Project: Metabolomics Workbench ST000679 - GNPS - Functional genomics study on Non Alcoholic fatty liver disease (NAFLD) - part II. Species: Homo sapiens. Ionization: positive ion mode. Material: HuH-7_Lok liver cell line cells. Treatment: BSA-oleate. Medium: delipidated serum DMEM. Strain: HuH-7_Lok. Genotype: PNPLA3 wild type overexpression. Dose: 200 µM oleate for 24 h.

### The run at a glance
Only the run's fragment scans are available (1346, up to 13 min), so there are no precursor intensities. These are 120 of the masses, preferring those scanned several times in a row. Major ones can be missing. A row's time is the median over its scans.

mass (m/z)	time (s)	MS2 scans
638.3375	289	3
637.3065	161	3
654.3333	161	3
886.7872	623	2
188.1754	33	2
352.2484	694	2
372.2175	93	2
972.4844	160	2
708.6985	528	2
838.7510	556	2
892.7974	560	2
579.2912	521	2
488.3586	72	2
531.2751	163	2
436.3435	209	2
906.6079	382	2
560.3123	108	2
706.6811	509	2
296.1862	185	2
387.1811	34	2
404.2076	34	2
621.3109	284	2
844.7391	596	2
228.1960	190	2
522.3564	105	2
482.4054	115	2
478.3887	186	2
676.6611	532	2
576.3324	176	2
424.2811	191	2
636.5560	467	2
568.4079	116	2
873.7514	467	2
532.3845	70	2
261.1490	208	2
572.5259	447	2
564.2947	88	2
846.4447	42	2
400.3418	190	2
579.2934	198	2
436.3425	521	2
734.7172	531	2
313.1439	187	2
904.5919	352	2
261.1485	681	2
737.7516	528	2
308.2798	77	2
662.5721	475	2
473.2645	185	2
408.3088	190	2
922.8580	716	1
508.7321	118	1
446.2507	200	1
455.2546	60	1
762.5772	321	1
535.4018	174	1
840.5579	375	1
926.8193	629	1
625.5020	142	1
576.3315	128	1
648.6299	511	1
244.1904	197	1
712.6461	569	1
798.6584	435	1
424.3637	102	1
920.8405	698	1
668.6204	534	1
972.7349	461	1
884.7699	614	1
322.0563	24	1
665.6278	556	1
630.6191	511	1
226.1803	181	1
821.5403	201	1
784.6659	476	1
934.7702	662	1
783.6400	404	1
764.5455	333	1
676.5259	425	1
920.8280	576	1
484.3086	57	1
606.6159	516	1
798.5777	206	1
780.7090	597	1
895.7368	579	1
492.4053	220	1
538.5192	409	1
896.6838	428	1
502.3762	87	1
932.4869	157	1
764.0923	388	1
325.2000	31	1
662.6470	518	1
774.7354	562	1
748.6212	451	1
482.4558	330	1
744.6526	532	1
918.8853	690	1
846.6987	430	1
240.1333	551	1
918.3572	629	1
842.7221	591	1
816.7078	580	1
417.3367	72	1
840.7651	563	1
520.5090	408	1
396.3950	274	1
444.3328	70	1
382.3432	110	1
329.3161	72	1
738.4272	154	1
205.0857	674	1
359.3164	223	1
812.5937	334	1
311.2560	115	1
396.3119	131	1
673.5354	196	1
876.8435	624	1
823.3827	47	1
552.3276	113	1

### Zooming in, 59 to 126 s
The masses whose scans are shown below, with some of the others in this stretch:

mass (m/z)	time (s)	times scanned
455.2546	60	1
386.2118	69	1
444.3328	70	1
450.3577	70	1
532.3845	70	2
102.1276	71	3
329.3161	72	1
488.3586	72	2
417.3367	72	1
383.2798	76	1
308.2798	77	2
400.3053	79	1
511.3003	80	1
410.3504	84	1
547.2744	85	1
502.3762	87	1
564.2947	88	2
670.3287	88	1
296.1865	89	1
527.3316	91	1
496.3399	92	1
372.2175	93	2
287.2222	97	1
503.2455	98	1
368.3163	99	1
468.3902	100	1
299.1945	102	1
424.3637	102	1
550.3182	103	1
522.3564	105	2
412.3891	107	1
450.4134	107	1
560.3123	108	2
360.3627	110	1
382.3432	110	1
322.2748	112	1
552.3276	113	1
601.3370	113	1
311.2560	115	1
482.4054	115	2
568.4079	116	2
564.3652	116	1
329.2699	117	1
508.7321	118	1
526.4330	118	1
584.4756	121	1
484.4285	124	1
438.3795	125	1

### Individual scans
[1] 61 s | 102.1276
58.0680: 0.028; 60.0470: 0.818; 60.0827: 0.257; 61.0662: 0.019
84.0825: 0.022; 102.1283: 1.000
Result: Best ion formula, uncertain: C6H16N+.

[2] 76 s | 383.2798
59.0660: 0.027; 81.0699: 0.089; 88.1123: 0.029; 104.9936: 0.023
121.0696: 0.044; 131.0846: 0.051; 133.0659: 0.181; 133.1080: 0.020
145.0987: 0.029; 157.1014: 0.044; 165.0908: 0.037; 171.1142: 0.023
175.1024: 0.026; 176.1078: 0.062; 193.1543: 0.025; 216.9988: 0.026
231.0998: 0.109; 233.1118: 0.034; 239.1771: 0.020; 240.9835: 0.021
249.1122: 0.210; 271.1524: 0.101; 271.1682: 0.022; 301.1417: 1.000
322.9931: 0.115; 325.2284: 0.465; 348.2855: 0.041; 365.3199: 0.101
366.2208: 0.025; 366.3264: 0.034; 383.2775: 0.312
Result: Best ion formula, uncertain: C22H39O5+. Another ion of the same compound would help confirm this.

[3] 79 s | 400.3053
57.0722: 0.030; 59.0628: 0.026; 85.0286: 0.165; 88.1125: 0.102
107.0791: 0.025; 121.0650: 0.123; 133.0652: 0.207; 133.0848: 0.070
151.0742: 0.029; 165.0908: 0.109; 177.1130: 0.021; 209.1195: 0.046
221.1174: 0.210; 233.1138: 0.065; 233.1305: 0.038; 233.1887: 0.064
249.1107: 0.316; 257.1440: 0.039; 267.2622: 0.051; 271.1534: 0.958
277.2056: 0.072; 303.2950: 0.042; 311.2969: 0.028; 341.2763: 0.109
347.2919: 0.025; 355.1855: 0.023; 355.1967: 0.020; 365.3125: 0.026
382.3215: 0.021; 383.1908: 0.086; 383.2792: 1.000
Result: [M+NH4]+ of C22H38O5; best candidate, uncertain: Triton X-45(n=4), CC(C)(C)CC(C)(C)c1ccc(OCCOCCOCCOCCO)cc1. (p = 0.53).
Structure candidates for C22H38O5 [M+NH4]+, most likely first:
- Triton X-45(n=4), CC(C)(C)CC(C)(C)c1ccc(OCCOCCOCCOCCO)cc1 (53%)
- CCCCCC(C)(C)c1ccc(OCCOCCOCCOCCO)cc1 (3%)
- other (44%)
Peak formulas, by exact mass:
- m/z 85.0286 C4H5O2+
- m/z 121.0650 C8H9O+
- m/z 133.0652 C9H9O+
- m/z 165.0908 C10H13O2+
- m/z 271.1534 C14H23O5+
- m/z 383.2792 C22H39O5+ loss of NH3

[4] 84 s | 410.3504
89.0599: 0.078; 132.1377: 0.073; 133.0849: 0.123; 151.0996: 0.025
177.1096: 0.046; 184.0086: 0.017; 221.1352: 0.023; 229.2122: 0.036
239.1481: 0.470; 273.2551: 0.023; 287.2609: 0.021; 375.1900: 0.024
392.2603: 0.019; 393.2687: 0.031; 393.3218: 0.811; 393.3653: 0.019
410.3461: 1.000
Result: [M+NH4]+ of C21H44O6; a weak lead is 2-[2-[2-[2-(2-undecoxyethoxy)ethoxy]ethoxy]ethoxy]ethanol, CCCCCCCCCCCOCCOCCOCCOCCOCCO or something close to it. (p = 0.53). Likely class: Organooxygen compounds.
Peak formulas, by exact mass:
- m/z 239.1481 C10H23O6+
- m/z 393.3218 C21H45O6+ loss of NH3
- m/z 410.3461 precursor

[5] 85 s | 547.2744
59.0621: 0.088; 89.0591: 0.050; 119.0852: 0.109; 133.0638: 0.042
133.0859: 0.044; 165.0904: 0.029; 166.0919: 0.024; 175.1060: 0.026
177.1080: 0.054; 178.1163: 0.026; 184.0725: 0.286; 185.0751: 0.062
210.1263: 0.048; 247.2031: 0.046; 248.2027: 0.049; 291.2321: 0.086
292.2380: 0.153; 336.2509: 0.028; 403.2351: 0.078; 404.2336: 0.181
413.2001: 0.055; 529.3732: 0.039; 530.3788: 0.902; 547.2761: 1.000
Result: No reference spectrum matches. Formula: undetermined. Small ions: 119.0852 C9H11+, 89.0591 C4H9O2+.

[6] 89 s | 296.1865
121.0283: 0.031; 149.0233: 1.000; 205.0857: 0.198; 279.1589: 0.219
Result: Likely Dibutyl phthalate, CCCCOC(=O)c1ccccc1C(=O)OCCCC or a close isomer (C16H22O4, [M+NH4]+). (p = 0.90).
Structure candidates for C16H22O4 [M+NH4]+, most likely first:
- Dibutyl phthalate, CCCCOC(=O)c1ccccc1C(=O)OCCCC (45%)
- Diisobutyl phthalate, CC(C)COC(=O)c1ccccc1C(=O)OCC(C)C (3%)
- other (52%)
Peak formulas, by exact mass:
- m/z 149.0233 C8H5O3+
- m/z 279.1589 C16H23O4+ loss of NH3

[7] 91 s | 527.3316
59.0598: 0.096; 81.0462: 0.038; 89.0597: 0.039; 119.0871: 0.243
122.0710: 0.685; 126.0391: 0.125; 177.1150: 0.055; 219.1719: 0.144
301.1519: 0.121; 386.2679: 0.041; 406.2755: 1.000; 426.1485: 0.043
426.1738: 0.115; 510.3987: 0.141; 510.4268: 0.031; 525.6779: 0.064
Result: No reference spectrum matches. Formula: undetermined. Small ions: 122.0710 C6H8N3+, 59.0598 C2H7N2+.

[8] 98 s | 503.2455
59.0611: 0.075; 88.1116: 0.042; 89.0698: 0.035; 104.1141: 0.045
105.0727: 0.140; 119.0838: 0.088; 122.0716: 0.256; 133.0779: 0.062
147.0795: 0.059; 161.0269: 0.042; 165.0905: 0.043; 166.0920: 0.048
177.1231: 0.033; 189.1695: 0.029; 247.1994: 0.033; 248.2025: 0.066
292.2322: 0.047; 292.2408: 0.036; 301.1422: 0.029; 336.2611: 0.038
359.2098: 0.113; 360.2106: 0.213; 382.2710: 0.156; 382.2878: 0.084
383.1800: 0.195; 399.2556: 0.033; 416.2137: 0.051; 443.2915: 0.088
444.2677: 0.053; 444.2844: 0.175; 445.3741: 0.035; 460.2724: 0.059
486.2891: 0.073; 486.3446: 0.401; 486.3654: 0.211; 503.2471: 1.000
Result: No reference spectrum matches. Formula: undetermined. Small ions: 88.1116 C5H14N+, 59.0611 C2H7N2+.

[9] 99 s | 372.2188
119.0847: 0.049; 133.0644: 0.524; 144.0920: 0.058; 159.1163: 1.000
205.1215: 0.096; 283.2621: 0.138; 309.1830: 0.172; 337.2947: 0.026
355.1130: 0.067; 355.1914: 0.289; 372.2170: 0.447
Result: Ion C22H30NO4+, likely [M+NH4]+ of C22H26O4; structure open. (p = 0.93).
Peak formulas, by exact mass:
- m/z 119.0847 C9H11+
- m/z 133.0644 C9H9O+
- m/z 159.1163 C12H15+
- m/z 205.1215 C13H17O2+
- m/z 355.1914 C22H27O4+ loss of NH3
- m/z 372.2170 precursor

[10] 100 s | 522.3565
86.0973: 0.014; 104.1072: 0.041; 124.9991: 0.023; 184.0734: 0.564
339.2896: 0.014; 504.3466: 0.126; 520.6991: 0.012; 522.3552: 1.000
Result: lysophosphatidylcholine; LPC 18:1; C26H52NO7P; [M+H]+.
Peak formulas, by exact mass:
- m/z 104.1072 C5H14NO+
- m/z 124.9991 C2H6O4P+
- m/z 184.0734 C5H15NO4P+
- m/z 504.3466 C26H51NO6P+ loss of H2O
- m/z 522.3552 precursor

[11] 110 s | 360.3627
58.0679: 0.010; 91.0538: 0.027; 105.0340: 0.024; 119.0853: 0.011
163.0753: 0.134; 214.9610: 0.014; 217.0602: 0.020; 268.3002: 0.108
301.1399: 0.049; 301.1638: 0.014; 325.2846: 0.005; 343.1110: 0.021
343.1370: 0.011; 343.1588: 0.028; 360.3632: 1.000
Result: The ion is C25H46N+.

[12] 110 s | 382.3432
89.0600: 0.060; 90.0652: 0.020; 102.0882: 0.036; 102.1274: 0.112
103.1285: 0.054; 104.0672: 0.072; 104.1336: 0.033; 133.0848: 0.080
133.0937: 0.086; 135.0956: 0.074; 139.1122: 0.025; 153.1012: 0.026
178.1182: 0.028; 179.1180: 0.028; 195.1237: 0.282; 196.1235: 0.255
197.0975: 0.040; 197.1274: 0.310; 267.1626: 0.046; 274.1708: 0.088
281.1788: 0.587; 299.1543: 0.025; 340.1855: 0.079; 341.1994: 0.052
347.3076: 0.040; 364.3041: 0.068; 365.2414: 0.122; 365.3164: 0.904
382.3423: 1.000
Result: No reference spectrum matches. Formula: undetermined. Neutral losses: NH3 to 365.3164. Small ions: 102.1274 C6H16N+, 89.0600 C4H9O2+.

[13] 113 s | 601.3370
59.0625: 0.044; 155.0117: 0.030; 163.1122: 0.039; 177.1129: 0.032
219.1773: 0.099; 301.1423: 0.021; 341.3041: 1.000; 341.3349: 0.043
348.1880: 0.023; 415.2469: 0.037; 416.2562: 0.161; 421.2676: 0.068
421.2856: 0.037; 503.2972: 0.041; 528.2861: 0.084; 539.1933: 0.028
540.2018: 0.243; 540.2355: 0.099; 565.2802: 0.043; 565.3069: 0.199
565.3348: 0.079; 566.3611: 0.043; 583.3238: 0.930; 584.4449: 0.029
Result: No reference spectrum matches. Ranked ion formulas (unconfirmed): C36H43F2N4O2+ 0.10. Neutral losses: H2O to 583.3238.

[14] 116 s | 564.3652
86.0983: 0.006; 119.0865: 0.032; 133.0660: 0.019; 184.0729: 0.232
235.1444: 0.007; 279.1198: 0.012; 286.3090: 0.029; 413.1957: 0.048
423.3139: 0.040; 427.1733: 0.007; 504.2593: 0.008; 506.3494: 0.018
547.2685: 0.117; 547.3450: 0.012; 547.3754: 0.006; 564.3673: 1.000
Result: A weak lead: PC 20:1, C28H54NO8P, [M+H]+. (p = 0.52).
Peak formulas, by exact mass:
- m/z 119.0865 C9H11+
- m/z 184.0729 C5H15NO4P+
- m/z 286.3090 C18H40NO+
- m/z 564.3673 precursor

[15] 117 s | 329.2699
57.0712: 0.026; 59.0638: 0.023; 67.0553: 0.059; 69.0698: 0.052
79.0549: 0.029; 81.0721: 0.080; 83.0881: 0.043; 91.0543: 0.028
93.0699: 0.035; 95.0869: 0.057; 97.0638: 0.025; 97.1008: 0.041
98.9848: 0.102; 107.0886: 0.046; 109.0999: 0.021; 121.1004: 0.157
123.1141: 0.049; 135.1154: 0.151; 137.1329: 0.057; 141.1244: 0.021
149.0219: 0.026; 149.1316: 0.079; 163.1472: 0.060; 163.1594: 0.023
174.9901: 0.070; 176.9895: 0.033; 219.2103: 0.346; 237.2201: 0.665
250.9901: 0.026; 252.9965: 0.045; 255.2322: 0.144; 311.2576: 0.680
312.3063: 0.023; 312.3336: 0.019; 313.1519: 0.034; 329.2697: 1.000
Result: Ion C19H37O4+, likely [M+H]+ of C19H36O4; structure open. (p = 0.97). Likely class: Glycerolipids.
Peak formulas, by exact mass:
- m/z 69.0698 C5H9+
- m/z 79.0549 C6H7+
- m/z 91.0543 C7H7+
- m/z 93.0699 C7H9+
- m/z 97.1008 C7H13+
- m/z 121.1004 C9H13+
- m/z 137.1329 C10H17+
- m/z 149.1316 C11H17+
- m/z 163.1472 C12H19+
- m/z 219.2103 C16H27+
- m/z 237.2201 C16H29O+ loss of C3H8O3
- m/z 255.2322 C16H31O2+ loss of C3H6O2
- m/z 311.2576 C19H35O3+ loss of H2O
- m/z 329.2697 precursor

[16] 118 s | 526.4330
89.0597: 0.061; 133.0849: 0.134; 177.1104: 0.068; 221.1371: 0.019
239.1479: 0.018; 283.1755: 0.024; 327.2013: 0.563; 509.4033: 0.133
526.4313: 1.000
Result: Ion C27H60NO8+, likely [M+NH4]+ of C27H56O8; structure open. (p = 0.92).
Peak formulas, by exact mass:
- m/z 283.1755 C12H27O7+
- m/z 327.2013 C14H31O8+
- m/z 509.4033 C27H57O8+ loss of NH3
- m/z 526.4313 precursor

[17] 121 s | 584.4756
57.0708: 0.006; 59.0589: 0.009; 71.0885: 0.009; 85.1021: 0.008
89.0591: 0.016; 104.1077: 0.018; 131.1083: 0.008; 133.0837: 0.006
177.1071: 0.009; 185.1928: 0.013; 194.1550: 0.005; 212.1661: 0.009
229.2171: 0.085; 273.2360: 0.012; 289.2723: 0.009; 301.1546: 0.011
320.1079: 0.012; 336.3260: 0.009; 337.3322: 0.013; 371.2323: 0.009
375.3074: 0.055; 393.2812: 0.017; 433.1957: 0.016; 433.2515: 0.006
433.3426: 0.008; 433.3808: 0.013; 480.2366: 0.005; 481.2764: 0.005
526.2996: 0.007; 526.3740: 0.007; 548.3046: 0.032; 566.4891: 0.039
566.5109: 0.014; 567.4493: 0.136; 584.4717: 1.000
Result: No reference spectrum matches. Formula: undetermined. Neutral losses: NH3 to 567.4493. Small ions: 104.1077 C5H14NO+, 89.0591 C4H9O2+, 85.1021 C6H13+.

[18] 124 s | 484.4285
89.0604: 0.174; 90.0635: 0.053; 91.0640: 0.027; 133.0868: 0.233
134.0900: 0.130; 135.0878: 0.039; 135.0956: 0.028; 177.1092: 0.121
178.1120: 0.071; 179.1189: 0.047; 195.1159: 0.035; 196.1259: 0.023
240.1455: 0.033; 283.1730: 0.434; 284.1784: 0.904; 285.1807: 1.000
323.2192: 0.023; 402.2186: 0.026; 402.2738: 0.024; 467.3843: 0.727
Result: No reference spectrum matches. Formula: undetermined. Small ions: 133.0868 C6H13O3+, 89.0604 C4H9O2+. Commonly read as 133.0868 (polyethylene glycol unit), 89.0604 (polyethylene glycol unit), though other structures fit.

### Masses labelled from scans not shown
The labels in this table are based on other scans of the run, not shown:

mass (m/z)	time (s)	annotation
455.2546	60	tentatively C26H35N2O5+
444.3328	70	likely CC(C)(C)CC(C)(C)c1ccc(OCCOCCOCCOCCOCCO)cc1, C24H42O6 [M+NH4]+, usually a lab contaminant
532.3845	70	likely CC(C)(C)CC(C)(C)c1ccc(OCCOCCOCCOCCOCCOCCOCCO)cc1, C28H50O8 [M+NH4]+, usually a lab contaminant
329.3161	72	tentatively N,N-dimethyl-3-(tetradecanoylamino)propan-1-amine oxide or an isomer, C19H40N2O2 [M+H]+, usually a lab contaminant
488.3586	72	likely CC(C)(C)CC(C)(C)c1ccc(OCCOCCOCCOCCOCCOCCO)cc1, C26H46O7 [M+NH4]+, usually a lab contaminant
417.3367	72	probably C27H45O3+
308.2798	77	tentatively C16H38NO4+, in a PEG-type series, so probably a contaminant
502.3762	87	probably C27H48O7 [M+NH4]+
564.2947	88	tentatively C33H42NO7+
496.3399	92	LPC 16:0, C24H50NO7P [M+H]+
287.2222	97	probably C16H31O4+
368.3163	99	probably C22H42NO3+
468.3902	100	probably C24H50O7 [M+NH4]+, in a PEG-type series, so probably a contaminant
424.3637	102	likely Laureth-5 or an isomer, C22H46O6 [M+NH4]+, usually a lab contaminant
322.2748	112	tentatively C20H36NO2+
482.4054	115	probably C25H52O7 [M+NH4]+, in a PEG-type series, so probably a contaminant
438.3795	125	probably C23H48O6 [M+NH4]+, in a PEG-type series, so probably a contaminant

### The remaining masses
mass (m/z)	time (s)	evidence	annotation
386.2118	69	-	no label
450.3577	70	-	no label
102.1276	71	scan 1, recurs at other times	tentatively C6H16N+ (perhaps background, or a peak's tail)
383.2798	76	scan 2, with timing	probably [M+H]+ of the molecule that gives 400.3053 (tentatively Triton X-45(n=4)), usually a lab contaminant
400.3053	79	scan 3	tentatively Triton X-45(n=4), C22H38O5 [M+NH4]+, usually a lab contaminant
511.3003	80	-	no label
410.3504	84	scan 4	tentatively 2-[2-[2-[2-(2-undecoxyethoxy)ethoxy]ethoxy]ethoxy]ethanol or an isomer, C21H44O6 [M+NH4]+, usually a lab contaminant
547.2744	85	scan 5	no label
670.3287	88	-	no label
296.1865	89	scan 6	likely Dibutyl phthalate or an isomer, C16H22O4 [M+NH4]+, usually a lab contaminant
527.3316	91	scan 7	no label
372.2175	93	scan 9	probably C22H26O4 [M+NH4]+
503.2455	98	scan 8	no label
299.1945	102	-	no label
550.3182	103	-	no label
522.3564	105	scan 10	LPC 18:1, C26H52NO7P [M+H]+
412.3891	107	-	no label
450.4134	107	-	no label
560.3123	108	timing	probably [M+K]+ of the molecule that gives 522.3564 (LPC 18:1)
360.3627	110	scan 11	probably C25H46N+
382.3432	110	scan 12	no label
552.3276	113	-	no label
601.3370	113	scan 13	no label
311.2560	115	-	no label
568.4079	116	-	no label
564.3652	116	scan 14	tentatively PC 20:1, C28H54NO8P [M+H]+
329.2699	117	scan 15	probably C19H36O4 [M+H]+
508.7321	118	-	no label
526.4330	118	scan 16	probably C27H56O8 [M+NH4]+, in a PEG-type series, so probably a contaminant
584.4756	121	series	likely an ethoxylated polymer, in a series with steps of C2H4O
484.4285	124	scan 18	no label

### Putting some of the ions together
- At 79 s, 2 masses probably come from one molecule, tentatively Triton X-45(n=4) (C22H38O5), usually a lab contaminant: 400.3053 [M+NH4]+ and 383.2798 [M+H]+.
- At 105 s, 2 masses probably come from one molecule, LPC 18:1 (C26H52NO7P): 522.3564 [M+H]+ and 560.3123 [M+K]+.